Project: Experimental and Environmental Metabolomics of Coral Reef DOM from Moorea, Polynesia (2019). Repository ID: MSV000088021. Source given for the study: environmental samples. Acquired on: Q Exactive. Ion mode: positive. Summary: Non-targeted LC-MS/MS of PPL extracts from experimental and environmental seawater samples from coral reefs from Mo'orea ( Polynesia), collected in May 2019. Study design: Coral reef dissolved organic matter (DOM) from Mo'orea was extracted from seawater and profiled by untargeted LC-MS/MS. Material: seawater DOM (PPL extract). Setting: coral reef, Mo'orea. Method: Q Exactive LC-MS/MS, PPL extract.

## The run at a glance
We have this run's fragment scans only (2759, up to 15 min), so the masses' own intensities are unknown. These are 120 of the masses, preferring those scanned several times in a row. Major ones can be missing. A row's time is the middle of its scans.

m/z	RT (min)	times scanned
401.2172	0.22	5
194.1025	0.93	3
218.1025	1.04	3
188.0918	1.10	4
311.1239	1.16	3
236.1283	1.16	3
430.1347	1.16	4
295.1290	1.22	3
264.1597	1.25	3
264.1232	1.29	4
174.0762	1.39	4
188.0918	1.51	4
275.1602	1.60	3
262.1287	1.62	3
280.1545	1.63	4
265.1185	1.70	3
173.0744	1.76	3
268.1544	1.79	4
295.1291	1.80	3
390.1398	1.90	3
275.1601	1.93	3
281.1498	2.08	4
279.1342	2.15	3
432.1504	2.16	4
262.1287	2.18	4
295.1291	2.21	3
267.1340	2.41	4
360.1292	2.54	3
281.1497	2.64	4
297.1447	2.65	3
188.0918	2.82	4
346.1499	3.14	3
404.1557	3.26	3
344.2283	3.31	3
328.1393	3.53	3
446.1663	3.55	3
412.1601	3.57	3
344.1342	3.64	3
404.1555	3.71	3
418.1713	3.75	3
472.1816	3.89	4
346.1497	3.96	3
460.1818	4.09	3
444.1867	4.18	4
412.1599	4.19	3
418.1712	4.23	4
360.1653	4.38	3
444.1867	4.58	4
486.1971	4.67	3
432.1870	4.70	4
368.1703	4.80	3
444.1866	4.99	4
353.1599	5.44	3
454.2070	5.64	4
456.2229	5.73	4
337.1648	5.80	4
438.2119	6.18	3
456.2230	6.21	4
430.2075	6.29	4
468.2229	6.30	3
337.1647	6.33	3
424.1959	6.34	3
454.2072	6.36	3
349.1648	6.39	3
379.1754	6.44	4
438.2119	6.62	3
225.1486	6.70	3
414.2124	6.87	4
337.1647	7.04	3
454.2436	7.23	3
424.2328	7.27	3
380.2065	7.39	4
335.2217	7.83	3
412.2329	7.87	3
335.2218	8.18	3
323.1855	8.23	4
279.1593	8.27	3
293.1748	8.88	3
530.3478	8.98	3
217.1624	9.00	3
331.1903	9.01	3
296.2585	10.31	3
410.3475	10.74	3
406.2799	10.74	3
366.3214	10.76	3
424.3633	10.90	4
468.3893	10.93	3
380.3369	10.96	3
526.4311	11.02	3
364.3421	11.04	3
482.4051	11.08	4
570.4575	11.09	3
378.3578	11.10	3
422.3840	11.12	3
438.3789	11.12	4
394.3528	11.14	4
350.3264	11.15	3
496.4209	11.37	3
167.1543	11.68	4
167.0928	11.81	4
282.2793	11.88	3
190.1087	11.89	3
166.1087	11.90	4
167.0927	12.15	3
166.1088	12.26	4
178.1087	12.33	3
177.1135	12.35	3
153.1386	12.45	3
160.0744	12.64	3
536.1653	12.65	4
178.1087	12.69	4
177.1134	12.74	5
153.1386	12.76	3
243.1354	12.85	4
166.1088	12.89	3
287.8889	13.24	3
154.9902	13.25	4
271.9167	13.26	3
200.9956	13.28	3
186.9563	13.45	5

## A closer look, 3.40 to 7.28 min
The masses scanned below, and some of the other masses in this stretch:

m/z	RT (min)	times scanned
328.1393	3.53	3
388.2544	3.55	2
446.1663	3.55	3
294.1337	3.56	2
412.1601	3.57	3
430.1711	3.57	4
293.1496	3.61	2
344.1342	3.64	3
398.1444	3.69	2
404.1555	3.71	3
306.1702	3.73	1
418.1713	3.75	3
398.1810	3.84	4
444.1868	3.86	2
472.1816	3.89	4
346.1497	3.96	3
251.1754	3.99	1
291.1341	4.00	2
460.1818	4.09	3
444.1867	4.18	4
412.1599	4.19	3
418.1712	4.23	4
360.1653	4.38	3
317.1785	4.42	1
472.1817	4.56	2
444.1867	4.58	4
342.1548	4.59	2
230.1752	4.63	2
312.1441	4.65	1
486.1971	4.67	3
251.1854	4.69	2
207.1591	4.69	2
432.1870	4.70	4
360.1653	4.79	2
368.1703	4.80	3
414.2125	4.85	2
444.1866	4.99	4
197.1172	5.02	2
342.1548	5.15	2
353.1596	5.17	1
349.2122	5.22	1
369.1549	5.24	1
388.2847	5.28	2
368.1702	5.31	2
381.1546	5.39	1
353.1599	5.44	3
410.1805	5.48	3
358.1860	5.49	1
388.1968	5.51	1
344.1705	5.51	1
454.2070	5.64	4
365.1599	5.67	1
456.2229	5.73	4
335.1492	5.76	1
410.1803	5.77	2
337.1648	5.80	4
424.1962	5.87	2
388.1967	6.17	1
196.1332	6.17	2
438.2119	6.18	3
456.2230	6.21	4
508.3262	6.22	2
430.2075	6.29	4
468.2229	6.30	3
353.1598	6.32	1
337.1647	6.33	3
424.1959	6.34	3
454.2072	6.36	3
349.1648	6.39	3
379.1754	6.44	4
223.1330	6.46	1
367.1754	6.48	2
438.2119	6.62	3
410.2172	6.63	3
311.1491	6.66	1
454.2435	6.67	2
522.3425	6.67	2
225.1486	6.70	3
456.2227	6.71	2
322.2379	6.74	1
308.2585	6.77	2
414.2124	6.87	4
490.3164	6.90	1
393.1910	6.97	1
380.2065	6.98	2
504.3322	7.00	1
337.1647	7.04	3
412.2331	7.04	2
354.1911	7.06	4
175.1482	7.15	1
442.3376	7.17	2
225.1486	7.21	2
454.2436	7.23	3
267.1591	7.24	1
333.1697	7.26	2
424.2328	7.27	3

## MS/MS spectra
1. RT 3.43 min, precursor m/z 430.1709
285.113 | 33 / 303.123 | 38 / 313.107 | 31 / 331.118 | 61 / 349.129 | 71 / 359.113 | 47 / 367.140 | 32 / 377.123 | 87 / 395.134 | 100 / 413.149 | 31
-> Likely formula C19H24O10 ([M+NH4]+, ion C19H28NO10+).
Peaks: 395.134 = C19H23O9+ loss of H2O + NH3 | 377.123 = C19H21O8+ loss of 2 H2O + NH3 | 367.140 = C18H23O8+ loss of CH5NO2 | 359.113 = C19H19O7+ | 349.129 = C18H21O7+ | 331.118 = C18H19O6+ | 313.107 = C18H17O5+ | 303.123 = C17H19O5+ | 285.113 = C17H17O4+

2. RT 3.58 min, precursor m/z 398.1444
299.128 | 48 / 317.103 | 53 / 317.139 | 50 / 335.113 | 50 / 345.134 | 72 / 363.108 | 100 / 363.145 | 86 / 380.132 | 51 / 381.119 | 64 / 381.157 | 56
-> The ion is C18H24NO9+.
Peaks: 381.119 = C18H21O9+ loss of NH3 | 363.108 = C18H19O8+ loss of H2O + NH3 | 335.113 = C17H19O7+ loss of CH5NO2 | 317.103 = C17H17O6+

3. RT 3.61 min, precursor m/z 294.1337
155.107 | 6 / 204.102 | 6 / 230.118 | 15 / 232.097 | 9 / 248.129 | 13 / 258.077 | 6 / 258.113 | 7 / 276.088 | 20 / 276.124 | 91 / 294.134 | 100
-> Likely formula C15H19NO5 ([M+H]+, ion C15H20NO5+).
Peaks: 294.134 = C15H20NO5+ (precursor) | 276.124 = C15H18NO4+ loss of H2O | 258.113 = C15H16NO3+ loss of 2 H2O | 248.129 = C14H18NO3+ loss of CH2O2 | 232.097 = C13H14NO3+ loss of C2H6O2 | 230.118 = C14H16NO2+ loss of CH2O2 + H2O | 204.102 = C12H14NO2+ loss of C3H6O3 | 155.107 = C9H15O2+ loss of C6H5NO3

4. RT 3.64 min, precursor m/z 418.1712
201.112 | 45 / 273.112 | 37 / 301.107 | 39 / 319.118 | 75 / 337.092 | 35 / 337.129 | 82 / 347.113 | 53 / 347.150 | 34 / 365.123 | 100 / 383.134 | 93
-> Likely formula C18H24O10 ([M+NH4]+, ion C18H28NO10+).
Peaks: 383.134 = C18H23O9+ loss of H2O + NH3 | 365.123 = C18H21O8+ loss of 2 H2O + NH3 | 347.113 = C18H19O7+ | 337.129 = C17H21O7+ | 337.092 = C16H17O8+ | 319.118 = C17H19O6+ | 301.107 = C17H17O5+ | 273.112 = C16H17O4+ | 201.112 = C10H17O4+

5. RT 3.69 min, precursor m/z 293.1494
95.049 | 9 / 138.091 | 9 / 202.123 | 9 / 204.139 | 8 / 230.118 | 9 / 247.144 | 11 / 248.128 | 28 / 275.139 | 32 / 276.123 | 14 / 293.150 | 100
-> The ion is C15H21N2O4+.
Chance of each structure for C15H20N2O4 [M+H]+: 0.05 Bripiodionen, CC(C)C1OC(=C2C(=O)C(CC(N)=O)N=C2O)C=CC1C | 0.05 Epiderstatin, CC1CC(C)C(O)=NC1=CC(=O)CC1CC(=O)N=C(O)C1 | 0.90 other
Peaks: 293.150 = C15H21N2O4+ (precursor) | 276.123 = C15H18NO4+ loss of NH3 | 275.139 = C15H19N2O3+ loss of H2O | 248.128 = C14H18NO3+ loss of CH3NO | 247.144 = C14H19N2O2+ loss of CH2O2 | 230.118 = C14H16NO2+ loss of CH5NO2 | 204.139 = C13H18NO+ loss of C2H3NO3 | 202.123 = C13H16NO+ loss of C2H5NO3 | 138.091 = C8H12NO+ loss of C7H9NO3 | 95.049 = C6H7O+ loss of C9H14N2O3

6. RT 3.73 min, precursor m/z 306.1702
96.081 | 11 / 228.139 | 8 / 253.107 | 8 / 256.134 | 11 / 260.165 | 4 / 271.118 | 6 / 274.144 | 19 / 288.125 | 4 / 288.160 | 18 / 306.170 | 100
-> Likely formula C17H23NO4 ([M+H]+, ion C17H24NO4+).
Peaks: 306.170 = C17H24NO4+ (precursor) | 288.160 = C17H22NO3+ loss of H2O | 274.144 = C16H20NO3+ loss of CH4O | 260.165 = C16H22NO2+ loss of CH2O2 | 256.134 = C16H18NO2+ | 228.139 = C15H18NO+ loss of C2H6O3 | 96.081 = C6H10N+

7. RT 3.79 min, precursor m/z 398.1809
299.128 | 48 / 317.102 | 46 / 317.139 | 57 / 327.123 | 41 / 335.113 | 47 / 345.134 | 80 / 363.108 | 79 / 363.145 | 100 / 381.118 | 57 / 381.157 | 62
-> Likely formula C19H24O8 ([M+NH4]+, ion C19H28NO8+).
Peaks: 363.145 = C19H23O7+ loss of H2O + NH3 | 345.134 = C19H21O6+ loss of 2 H2O + NH3 | 335.113 = C17H19O7+ | 327.123 = C19H19O5+ | 317.139 = C18H21O5+ | 317.102 = C17H17O6+ | 299.128 = C18H19O4+

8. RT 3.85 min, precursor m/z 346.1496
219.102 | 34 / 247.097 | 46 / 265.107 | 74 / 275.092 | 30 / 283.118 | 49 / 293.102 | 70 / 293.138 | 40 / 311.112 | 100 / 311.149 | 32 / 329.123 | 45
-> Likely formula C15H20O8 ([M+NH4]+, ion C15H24NO8+).
Peaks: 329.123 = C15H21O8+ loss of NH3 | 311.112 = C15H19O7+ loss of H2O + NH3 | 293.102 = C15H17O6+ loss of 2 H2O + NH3 | 283.118 = C14H19O6+ loss of CH5NO2 | 275.092 = C15H15O5+ | 265.107 = C14H17O5+ | 247.097 = C14H15O4+ | 219.102 = C13H15O3+

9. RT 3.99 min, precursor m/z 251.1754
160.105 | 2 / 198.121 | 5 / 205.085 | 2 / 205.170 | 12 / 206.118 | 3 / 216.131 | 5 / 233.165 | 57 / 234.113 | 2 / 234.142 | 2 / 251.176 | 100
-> Likely formula C14H22N2O2 ([M+H]+, ion C14H23N2O2+).
Peaks: 251.176 = C14H23N2O2+ (precursor) | 233.165 = C14H21N2O+ loss of H2O | 206.118 = C12H16NO2+ loss of C2H7N | 205.170 = C13H21N2+ loss of CH2O2

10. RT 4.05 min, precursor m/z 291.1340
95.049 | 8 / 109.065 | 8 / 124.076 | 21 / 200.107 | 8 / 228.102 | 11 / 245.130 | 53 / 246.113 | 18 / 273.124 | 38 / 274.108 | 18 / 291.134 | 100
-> The ion is C15H19N2O4+.
Peaks: 291.134 = C15H19N2O4+ (precursor) | 274.108 = C15H16NO4+ loss of NH3 | 273.124 = C15H17N2O3+ loss of H2O | 246.113 = C14H16NO3+ loss of CH3NO | 228.102 = C14H14NO2+ loss of CH5NO2 | 200.107 = C13H14NO+ loss of C2H5NO3 | 124.076 = C7H10NO+ loss of C8H9NO3 | 109.065 = C7H9O+ loss of C8H10N2O3 | 95.049 = C6H7O+ loss of C9H12N2O3

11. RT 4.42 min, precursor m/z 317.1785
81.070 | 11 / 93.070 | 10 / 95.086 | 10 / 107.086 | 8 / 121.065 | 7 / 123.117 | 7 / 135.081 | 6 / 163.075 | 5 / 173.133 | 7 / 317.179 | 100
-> Low-mass fragments fit 173.133 C13H17+, 123.117 C9H15+, 107.086 C8H11+, 95.086 C7H11+, 93.070 C7H9+, 81.070 C6H9+. Candidate ion formulas, none certain: C16H29O4S+, score 0.31.

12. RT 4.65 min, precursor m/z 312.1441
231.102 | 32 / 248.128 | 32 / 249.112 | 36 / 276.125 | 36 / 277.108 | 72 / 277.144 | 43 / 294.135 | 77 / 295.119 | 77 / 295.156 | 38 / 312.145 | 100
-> Likely formula C15H21NO6 ([M+H]+, ion C15H22NO6+).
Peaks: 312.145 = C15H22NO6+ (precursor) | 277.108 = C15H17O5+ loss of H2O + NH3 | 249.112 = C14H17O4+ loss of CH5NO2 | 248.128 = C14H18NO3+ loss of CH2O2 + H2O | 231.102 = C14H15O3+

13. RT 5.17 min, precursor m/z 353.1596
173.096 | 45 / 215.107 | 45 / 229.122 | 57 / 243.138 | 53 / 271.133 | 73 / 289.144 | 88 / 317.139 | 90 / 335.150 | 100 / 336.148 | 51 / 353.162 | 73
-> The ion is C18H25O7+.
Peaks: 353.162 = C18H25O7+ (precursor) | 335.150 = C18H23O6+ loss of H2O | 317.139 = C18H21O5+ loss of 2 H2O | 289.144 = C17H21O4+ loss of CH2O2 + H2O | 271.133 = C17H19O3+ | 243.138 = C16H19O2+ loss of C2H6O5 | 229.122 = C15H17O2+ loss of C3H8O5 | 215.107 = C14H15O2+ loss of C4H10O5 | 173.096 = C12H13O+ loss of C6H12O6

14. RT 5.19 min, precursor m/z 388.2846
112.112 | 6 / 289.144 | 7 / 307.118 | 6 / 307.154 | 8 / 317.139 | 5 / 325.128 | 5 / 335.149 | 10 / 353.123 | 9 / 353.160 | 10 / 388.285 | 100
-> Low-mass fragments fit 112.112 C7H14N+.

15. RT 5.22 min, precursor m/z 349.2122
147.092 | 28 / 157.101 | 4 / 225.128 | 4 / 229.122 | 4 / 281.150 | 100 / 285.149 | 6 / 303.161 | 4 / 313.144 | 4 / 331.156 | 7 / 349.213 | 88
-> Tentative composition C19H29N2O4+.
Peaks: 349.213 = C19H29N2O4+ (precursor) | 285.149 = C18H21O3+ | 281.150 = C14H21N2O4+ loss of C5H8 | 157.101 = C12H13+ loss of C7H16N2O4 | 147.092 = C9H11N2+

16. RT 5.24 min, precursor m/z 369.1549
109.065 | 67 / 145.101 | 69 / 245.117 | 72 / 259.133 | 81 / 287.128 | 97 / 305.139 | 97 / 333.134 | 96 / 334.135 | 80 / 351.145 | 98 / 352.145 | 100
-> Likely formula C18H24O8 ([M+H]+, ion C18H25O8+).
Peaks: 351.145 = C18H23O7+ loss of H2O | 333.134 = C18H21O6+ loss of 2 H2O | 305.139 = C17H21O5+ loss of CH2O2 + H2O | 287.128 = C17H19O4+ | 259.133 = C16H19O3+ loss of C2H6O5 | 245.117 = C15H17O3+ loss of C3H8O5 | 145.101 = C11H13+ | 109.065 = C7H9O+

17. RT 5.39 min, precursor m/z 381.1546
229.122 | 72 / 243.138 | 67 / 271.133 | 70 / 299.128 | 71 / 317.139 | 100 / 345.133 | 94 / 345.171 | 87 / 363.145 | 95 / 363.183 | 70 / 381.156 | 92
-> The ion is C19H25O8+.
Peaks: 381.156 = C19H25O8+ (precursor) | 345.133 = C19H21O6+ loss of 2 H2O | 317.139 = C18H21O5+ loss of CH2O2 + H2O | 299.128 = C18H19O4+ | 271.133 = C17H19O3+ loss of C2H6O5 | 243.138 = C16H19O2+ loss of C3H6O6 | 229.122 = C15H17O2+ loss of C4H8O6

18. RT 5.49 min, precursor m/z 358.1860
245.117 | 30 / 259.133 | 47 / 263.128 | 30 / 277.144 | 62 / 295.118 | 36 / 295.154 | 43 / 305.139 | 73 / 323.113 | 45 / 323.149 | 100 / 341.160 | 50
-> Likely formula C17H24O7 ([M+NH4]+, ion C17H28NO7+).
Chance of each structure for C17H24O7 [M+NH4]+: 0.14 COC(=O)CC1C(=O)OC2OC3(C)CCC4C(C)CCC1C24OO3 | 0.86 other
Peaks: 341.160 = C17H25O7+ loss of NH3 | 323.149 = C17H23O6+ loss of H2O + NH3 | 305.139 = C17H21O5+ loss of 2 H2O + NH3 | 295.154 = C16H23O5+ loss of CH5NO2 | 295.118 = C15H19O6+ | 277.144 = C16H21O4+ | 263.128 = C15H19O4+ | 259.133 = C16H19O3+ | 245.117 = C15H17O3+

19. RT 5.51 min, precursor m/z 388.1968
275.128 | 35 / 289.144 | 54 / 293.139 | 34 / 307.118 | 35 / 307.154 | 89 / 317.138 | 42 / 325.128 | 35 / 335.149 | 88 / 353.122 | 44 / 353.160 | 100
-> Likely formula C18H26O8 ([M+NH4]+, ion C18H30NO8+).
Peaks: 353.160 = C18H25O7+ loss of H2O + NH3 | 335.149 = C18H23O6+ loss of 2 H2O + NH3 | 325.128 = C16H21O7+ | 317.138 = C18H21O5+ | 307.154 = C17H23O5+ | 307.118 = C16H19O6+ | 293.139 = C16H21O5+ | 289.144 = C17H21O4+ | 275.128 = C16H19O4+

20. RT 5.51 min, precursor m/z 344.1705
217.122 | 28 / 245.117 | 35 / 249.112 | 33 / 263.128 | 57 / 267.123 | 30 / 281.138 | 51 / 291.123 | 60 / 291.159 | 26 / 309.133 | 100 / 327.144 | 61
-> Likely formula C16H22O7 ([M+NH4]+, ion C16H26NO7+).
Peaks: 327.144 = C16H23O7+ loss of NH3 | 309.133 = C16H21O6+ loss of H2O + NH3 | 291.123 = C16H19O5+ loss of 2 H2O + NH3 | 281.138 = C15H21O5+ loss of CH5NO2 | 267.123 = C14H19O5+ loss of C2H7NO2 | 263.128 = C15H19O4+ | 249.112 = C14H17O4+ | 245.117 = C15H17O3+ | 217.122 = C14H17O2+

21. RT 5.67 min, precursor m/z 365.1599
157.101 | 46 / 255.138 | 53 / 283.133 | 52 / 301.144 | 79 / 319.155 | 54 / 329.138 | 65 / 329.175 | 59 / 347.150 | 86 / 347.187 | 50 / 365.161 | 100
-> The ion is C19H25O7+.
Peaks: 365.161 = C19H25O7+ (precursor) | 347.150 = C19H23O6+ loss of H2O | 329.138 = C19H21O5+ loss of 2 H2O | 319.155 = C18H23O5+ loss of CH2O2 | 301.144 = C18H21O4+ loss of CH2O2 + H2O | 283.133 = C18H19O3+ | 255.138 = C17H19O2+ loss of C2H6O5 | 157.101 = C12H13+

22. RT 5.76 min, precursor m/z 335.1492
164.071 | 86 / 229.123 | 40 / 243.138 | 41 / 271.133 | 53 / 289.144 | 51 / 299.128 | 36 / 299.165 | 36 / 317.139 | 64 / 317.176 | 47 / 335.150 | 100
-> Likely formula C18H22O6 ([M+H]+, ion C18H23O6+).
Peaks: 335.150 = C18H23O6+ (precursor) | 317.139 = C18H21O5+ loss of H2O | 299.128 = C18H19O4+ loss of 2 H2O | 289.144 = C17H21O4+ loss of CH2O2 | 271.133 = C17H19O3+ loss of CH2O2 + H2O | 243.138 = C16H19O2+ loss of C2H4O4 | 229.123 = C15H17O2+ loss of C3H6O4

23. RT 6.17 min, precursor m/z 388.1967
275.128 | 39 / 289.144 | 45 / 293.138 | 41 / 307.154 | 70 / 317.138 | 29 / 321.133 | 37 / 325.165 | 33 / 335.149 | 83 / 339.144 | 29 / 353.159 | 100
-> Likely formula C18H26O8 ([M+NH4]+, ion C18H30NO8+).
Peaks: 353.159 = C18H25O7+ loss of H2O + NH3 | 339.144 = C17H23O7+ | 335.149 = C18H23O6+ loss of 2 H2O + NH3 | 325.165 = C17H25O6+ loss of CH5NO2 | 321.133 = C17H21O6+ | 317.138 = C18H21O5+ | 307.154 = C17H23O5+ | 293.138 = C16H21O5+ | 289.144 = C17H21O4+ | 275.128 = C16H19O4+

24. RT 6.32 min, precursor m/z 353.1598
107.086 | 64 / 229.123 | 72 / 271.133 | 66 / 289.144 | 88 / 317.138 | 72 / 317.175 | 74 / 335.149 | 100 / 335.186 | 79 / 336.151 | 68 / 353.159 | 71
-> The ion is C18H25O7+.
Peaks: 353.159 = C18H25O7+ (precursor) | 335.149 = C18H23O6+ loss of H2O | 317.138 = C18H21O5+ loss of 2 H2O | 289.144 = C17H21O4+ loss of CH2O2 + H2O | 271.133 = C17H19O3+ | 229.123 = C15H17O2+ loss of C3H8O5 | 107.086 = C8H11+

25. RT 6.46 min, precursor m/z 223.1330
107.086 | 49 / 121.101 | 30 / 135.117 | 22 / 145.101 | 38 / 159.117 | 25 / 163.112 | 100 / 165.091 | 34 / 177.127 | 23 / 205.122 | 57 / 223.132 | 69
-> Level 3: related to the [M+H]+ ion of Eremofortin B, CC(C)=C1CC2(C)C(=CC1=O)C1OC1C(O)C2C, with -C2H2 (-26.0157 Da). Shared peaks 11, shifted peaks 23. So [M+H]+ of C13H18O3. The link is tentative.
Peaks: 223.132 = C13H19O3+ (precursor) | 205.122 = C13H17O2+ loss of H2O | 177.127 = C12H17O+ loss of CH2O2 | 165.091 = C10H13O2+ loss of C3H6O | 163.112 = C11H15O+ loss of C2H4O2 | 159.117 = C12H15+ loss of CH2O2 + H2O | 145.101 = C11H13+ loss of C2H6O3 | 135.117 = C10H15+ loss of C3H4O3 | 121.101 = C9H13+ loss of C4H6O3 | 107.086 = C8H11+ loss of C5H8O3

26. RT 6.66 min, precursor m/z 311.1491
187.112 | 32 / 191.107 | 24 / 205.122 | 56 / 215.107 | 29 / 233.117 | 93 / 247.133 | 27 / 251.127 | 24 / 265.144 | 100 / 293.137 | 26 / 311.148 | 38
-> Likely formula C16H22O6 ([M+H]+, ion C16H23O6+).
Peaks: 311.148 = C16H23O6+ (precursor) | 265.144 = C15H21O4+ loss of CH2O2 | 251.127 = C14H19O4+ loss of C2H4O2 | 247.133 = C15H19O3+ loss of CH2O2 + H2O | 233.117 = C14H17O3+ loss of C2H6O3 | 215.107 = C14H15O2+ | 205.122 = C13H17O2+ loss of C3H6O4 | 191.107 = C12H15O2+ loss of C4H8O4 | 187.112 = C13H15O+ loss of C3H8O5

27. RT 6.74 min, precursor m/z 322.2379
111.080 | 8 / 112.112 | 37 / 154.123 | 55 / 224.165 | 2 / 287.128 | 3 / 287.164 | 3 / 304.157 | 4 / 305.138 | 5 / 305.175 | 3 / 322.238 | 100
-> The ion is C19H32NO3+.
Peaks: 322.238 = C19H32NO3+ (precursor) | 154.123 = C9H16NO+ loss of C10H16O2 | 112.112 = C7H14N+ | 111.080 = C7H11O+

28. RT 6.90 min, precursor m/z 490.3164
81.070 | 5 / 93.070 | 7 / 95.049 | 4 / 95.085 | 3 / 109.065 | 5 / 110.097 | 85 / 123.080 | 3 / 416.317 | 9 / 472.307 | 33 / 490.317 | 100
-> The ion is C28H44NO6+.
Peaks: 490.317 = C28H44NO6+ (precursor) | 472.307 = C28H42NO5+ loss of H2O | 416.317 = C26H42NO3+ loss of C2H2O3 | 110.097 = C7H12N+ | 109.065 = C7H9O+ | 95.085 = C7H11+ | 95.049 = C6H7O+ | 93.070 = C7H9+ | 81.070 = C6H9+

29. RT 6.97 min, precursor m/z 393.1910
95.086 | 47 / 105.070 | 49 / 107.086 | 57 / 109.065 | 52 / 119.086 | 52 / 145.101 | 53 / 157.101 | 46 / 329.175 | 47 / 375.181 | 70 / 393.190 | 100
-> The ion is C21H29O7+.
Peaks: 393.190 = C21H29O7+ (precursor) | 375.181 = C21H27O6+ loss of H2O | 329.175 = C20H25O4+ loss of CH2O2 + H2O | 157.101 = C12H13+ | 145.101 = C11H13+ | 119.086 = C9H11+ | 109.065 = C7H9O+ | 107.086 = C8H11+ | 105.070 = C8H9+ | 95.086 = C7H11+

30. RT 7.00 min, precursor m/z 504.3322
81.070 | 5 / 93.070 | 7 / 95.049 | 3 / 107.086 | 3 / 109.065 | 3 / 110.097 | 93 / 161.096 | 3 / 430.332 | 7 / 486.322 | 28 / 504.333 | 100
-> The ion is C29H46NO6+.
Peaks: 504.333 = C29H46NO6+ (precursor) | 486.322 = C29H44NO5+ loss of H2O | 430.332 = C27H44NO3+ loss of C2H2O3 | 110.097 = C7H12N+ | 93.070 = C7H9+ | 81.070 = C6H9+

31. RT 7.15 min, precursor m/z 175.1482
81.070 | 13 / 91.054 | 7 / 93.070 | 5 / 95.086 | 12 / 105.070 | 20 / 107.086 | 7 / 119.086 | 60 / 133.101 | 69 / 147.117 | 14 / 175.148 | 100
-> The ion is C13H19+.
Chance of each structure for C13H20O [M+H-H2O]+: 0.12 2,5,5-trimethyl-1,3,6,7-tetrahydronaphthalen-2-ol, CC1(O)CC=C2C(=CCCC2(C)C)C1 | 0.03 CC1=CC2=CC(O)CC(C)(C)C2CC1 (in silico) | 0.85 other
Peaks: 175.148 = C13H19+ (precursor) | 147.117 = C11H15+ loss of C2H4 | 133.101 = C10H13+ loss of C3H6 | 119.086 = C9H11+ loss of C4H8 | 107.086 = C8H11+ loss of C5H8 | 105.070 = C8H9+ loss of C5H10 | 95.086 = C7H11+ loss of C6H8 | 93.070 = C7H9+ loss of C6H10 | 91.054 = C7H7+ loss of C6H12 | 81.070 = C6H9+ loss of C7H10

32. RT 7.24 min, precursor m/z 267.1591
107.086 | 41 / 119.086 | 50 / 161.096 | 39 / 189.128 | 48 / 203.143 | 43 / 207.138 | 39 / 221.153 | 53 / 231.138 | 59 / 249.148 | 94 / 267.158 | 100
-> The ion is C15H23O4+. Likely class: Prenol lipids.
Peaks: 267.158 = C15H23O4+ (precursor) | 249.148 = C15H21O3+ loss of H2O | 231.138 = C15H19O2+ loss of 2 H2O | 221.153 = C14H21O2+ loss of CH2O2 | 207.138 = C13H19O2+ loss of C2H4O2 | 203.143 = C14H19O+ loss of CH2O2 + H2O | 189.128 = C13H17O+ loss of C2H6O3 | 161.096 = C11H13O+ loss of C4H10O3 | 119.086 = C9H11+ loss of C6H12O4 | 107.086 = C8H11+ loss of C7H12O4

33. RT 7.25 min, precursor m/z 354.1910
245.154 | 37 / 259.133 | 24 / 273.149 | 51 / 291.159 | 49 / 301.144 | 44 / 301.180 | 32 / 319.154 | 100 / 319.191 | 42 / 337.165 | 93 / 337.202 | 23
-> Likely formula C18H24O6 ([M+NH4]+, ion C18H28NO6+).
Peaks: 337.165 = C18H25O6+ loss of NH3 | 319.154 = C18H23O5+ loss of H2O + NH3 | 301.144 = C18H21O4+ loss of 2 H2O + NH3 | 291.159 = C17H23O4+ loss of CH5NO2 | 273.149 = C17H21O3+ | 259.133 = C16H19O3+ | 245.154 = C16H21O2+ loss of C2H7NO4

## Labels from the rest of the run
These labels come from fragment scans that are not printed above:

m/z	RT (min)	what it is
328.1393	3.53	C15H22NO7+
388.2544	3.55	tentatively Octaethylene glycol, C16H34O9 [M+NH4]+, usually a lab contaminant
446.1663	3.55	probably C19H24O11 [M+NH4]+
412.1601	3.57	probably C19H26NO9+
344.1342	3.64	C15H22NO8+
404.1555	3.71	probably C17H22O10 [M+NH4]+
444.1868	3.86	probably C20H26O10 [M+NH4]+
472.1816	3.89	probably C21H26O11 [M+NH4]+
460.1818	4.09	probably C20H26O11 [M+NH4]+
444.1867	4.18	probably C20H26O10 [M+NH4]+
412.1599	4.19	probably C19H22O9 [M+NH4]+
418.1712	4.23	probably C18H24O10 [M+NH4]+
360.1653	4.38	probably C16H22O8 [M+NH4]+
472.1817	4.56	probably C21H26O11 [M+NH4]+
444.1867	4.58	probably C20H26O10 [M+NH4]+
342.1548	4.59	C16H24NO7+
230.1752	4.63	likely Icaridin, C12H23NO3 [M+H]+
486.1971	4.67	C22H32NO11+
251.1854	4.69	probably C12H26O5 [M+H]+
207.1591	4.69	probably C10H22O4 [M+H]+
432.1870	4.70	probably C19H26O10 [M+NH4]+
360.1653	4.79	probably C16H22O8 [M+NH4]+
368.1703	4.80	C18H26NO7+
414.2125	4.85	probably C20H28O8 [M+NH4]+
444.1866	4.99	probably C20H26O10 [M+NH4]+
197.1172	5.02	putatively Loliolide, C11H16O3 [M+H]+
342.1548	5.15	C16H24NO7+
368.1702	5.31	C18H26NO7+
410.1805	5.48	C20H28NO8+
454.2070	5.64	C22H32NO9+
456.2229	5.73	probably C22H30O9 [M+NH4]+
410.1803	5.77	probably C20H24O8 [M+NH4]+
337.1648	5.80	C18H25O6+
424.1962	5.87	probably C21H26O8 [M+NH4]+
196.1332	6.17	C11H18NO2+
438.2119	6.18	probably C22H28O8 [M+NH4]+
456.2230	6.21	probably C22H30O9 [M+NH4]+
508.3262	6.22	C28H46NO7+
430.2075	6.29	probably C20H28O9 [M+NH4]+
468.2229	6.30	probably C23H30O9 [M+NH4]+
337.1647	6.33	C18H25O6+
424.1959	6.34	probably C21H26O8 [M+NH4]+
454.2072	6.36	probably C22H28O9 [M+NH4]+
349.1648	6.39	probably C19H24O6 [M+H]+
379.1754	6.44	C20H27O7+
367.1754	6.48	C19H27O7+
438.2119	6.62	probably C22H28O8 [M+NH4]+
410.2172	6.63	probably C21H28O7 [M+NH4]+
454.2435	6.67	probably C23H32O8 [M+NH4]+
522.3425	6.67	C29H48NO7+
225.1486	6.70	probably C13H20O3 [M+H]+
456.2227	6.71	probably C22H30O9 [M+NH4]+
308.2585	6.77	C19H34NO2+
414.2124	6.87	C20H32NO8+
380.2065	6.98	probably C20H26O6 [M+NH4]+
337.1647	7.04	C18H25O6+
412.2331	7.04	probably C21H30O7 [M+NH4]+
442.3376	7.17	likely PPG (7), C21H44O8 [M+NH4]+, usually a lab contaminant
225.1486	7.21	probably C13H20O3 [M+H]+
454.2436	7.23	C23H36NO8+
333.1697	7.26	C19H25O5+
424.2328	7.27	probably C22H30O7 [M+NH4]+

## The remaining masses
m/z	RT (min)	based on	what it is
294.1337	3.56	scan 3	probably C15H19NO5 [M+H]+
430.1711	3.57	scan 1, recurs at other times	probably C19H24O10 [M+NH4]+ (perhaps background, or a peak's tail)
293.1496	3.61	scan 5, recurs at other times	C15H21N2O4+ (perhaps background, or a peak's tail)
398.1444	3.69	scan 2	C18H24NO9+
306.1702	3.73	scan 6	probably C17H23NO4 [M+H]+
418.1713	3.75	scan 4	probably C18H24O10 [M+NH4]+
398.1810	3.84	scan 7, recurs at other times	probably C19H24O8 [M+NH4]+ (perhaps background, or a peak's tail)
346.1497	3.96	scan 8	probably C15H20O8 [M+NH4]+
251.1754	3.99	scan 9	probably C14H22N2O2 [M+H]+
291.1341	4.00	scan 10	C15H19N2O4+
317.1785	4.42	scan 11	no label
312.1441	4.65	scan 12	probably C15H21NO6 [M+H]+
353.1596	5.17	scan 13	C18H25O7+
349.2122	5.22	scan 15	tentatively C19H29N2O4+
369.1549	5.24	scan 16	probably C18H24O8 [M+H]+
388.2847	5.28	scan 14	no label
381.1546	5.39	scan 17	C19H25O8+
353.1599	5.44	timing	probably [M+H-H2O]+ of the molecule that gives 388.1968 (C18H26O8)
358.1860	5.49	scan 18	probably C17H24O7 [M+NH4]+
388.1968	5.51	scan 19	probably C18H26O8 [M+NH4]+
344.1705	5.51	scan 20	probably C16H22O7 [M+NH4]+
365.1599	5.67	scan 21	C19H25O7+
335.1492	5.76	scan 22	probably C18H22O6 [M+H]+
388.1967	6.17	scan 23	probably C18H26O8 [M+NH4]+
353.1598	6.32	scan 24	C18H25O7+
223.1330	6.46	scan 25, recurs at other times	probably C13H18O3 [M+H]+ (perhaps background, or a peak's tail)
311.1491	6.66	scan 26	probably C16H22O6 [M+H]+
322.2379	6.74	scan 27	C19H32NO3+
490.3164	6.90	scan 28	C28H44NO6+
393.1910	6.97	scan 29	C21H29O7+
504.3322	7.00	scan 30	C29H46NO6+
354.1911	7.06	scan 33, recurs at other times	probably C18H24O6 [M+NH4]+ (perhaps background, or a peak's tail)
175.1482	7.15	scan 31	C13H19+
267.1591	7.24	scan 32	C15H23O4+

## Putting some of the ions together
- At 5.51 min, 2 masses probably come from one molecule, C18H26O8: 388.1968 [M+NH4]+ and 353.1599 [M+H-H2O]+.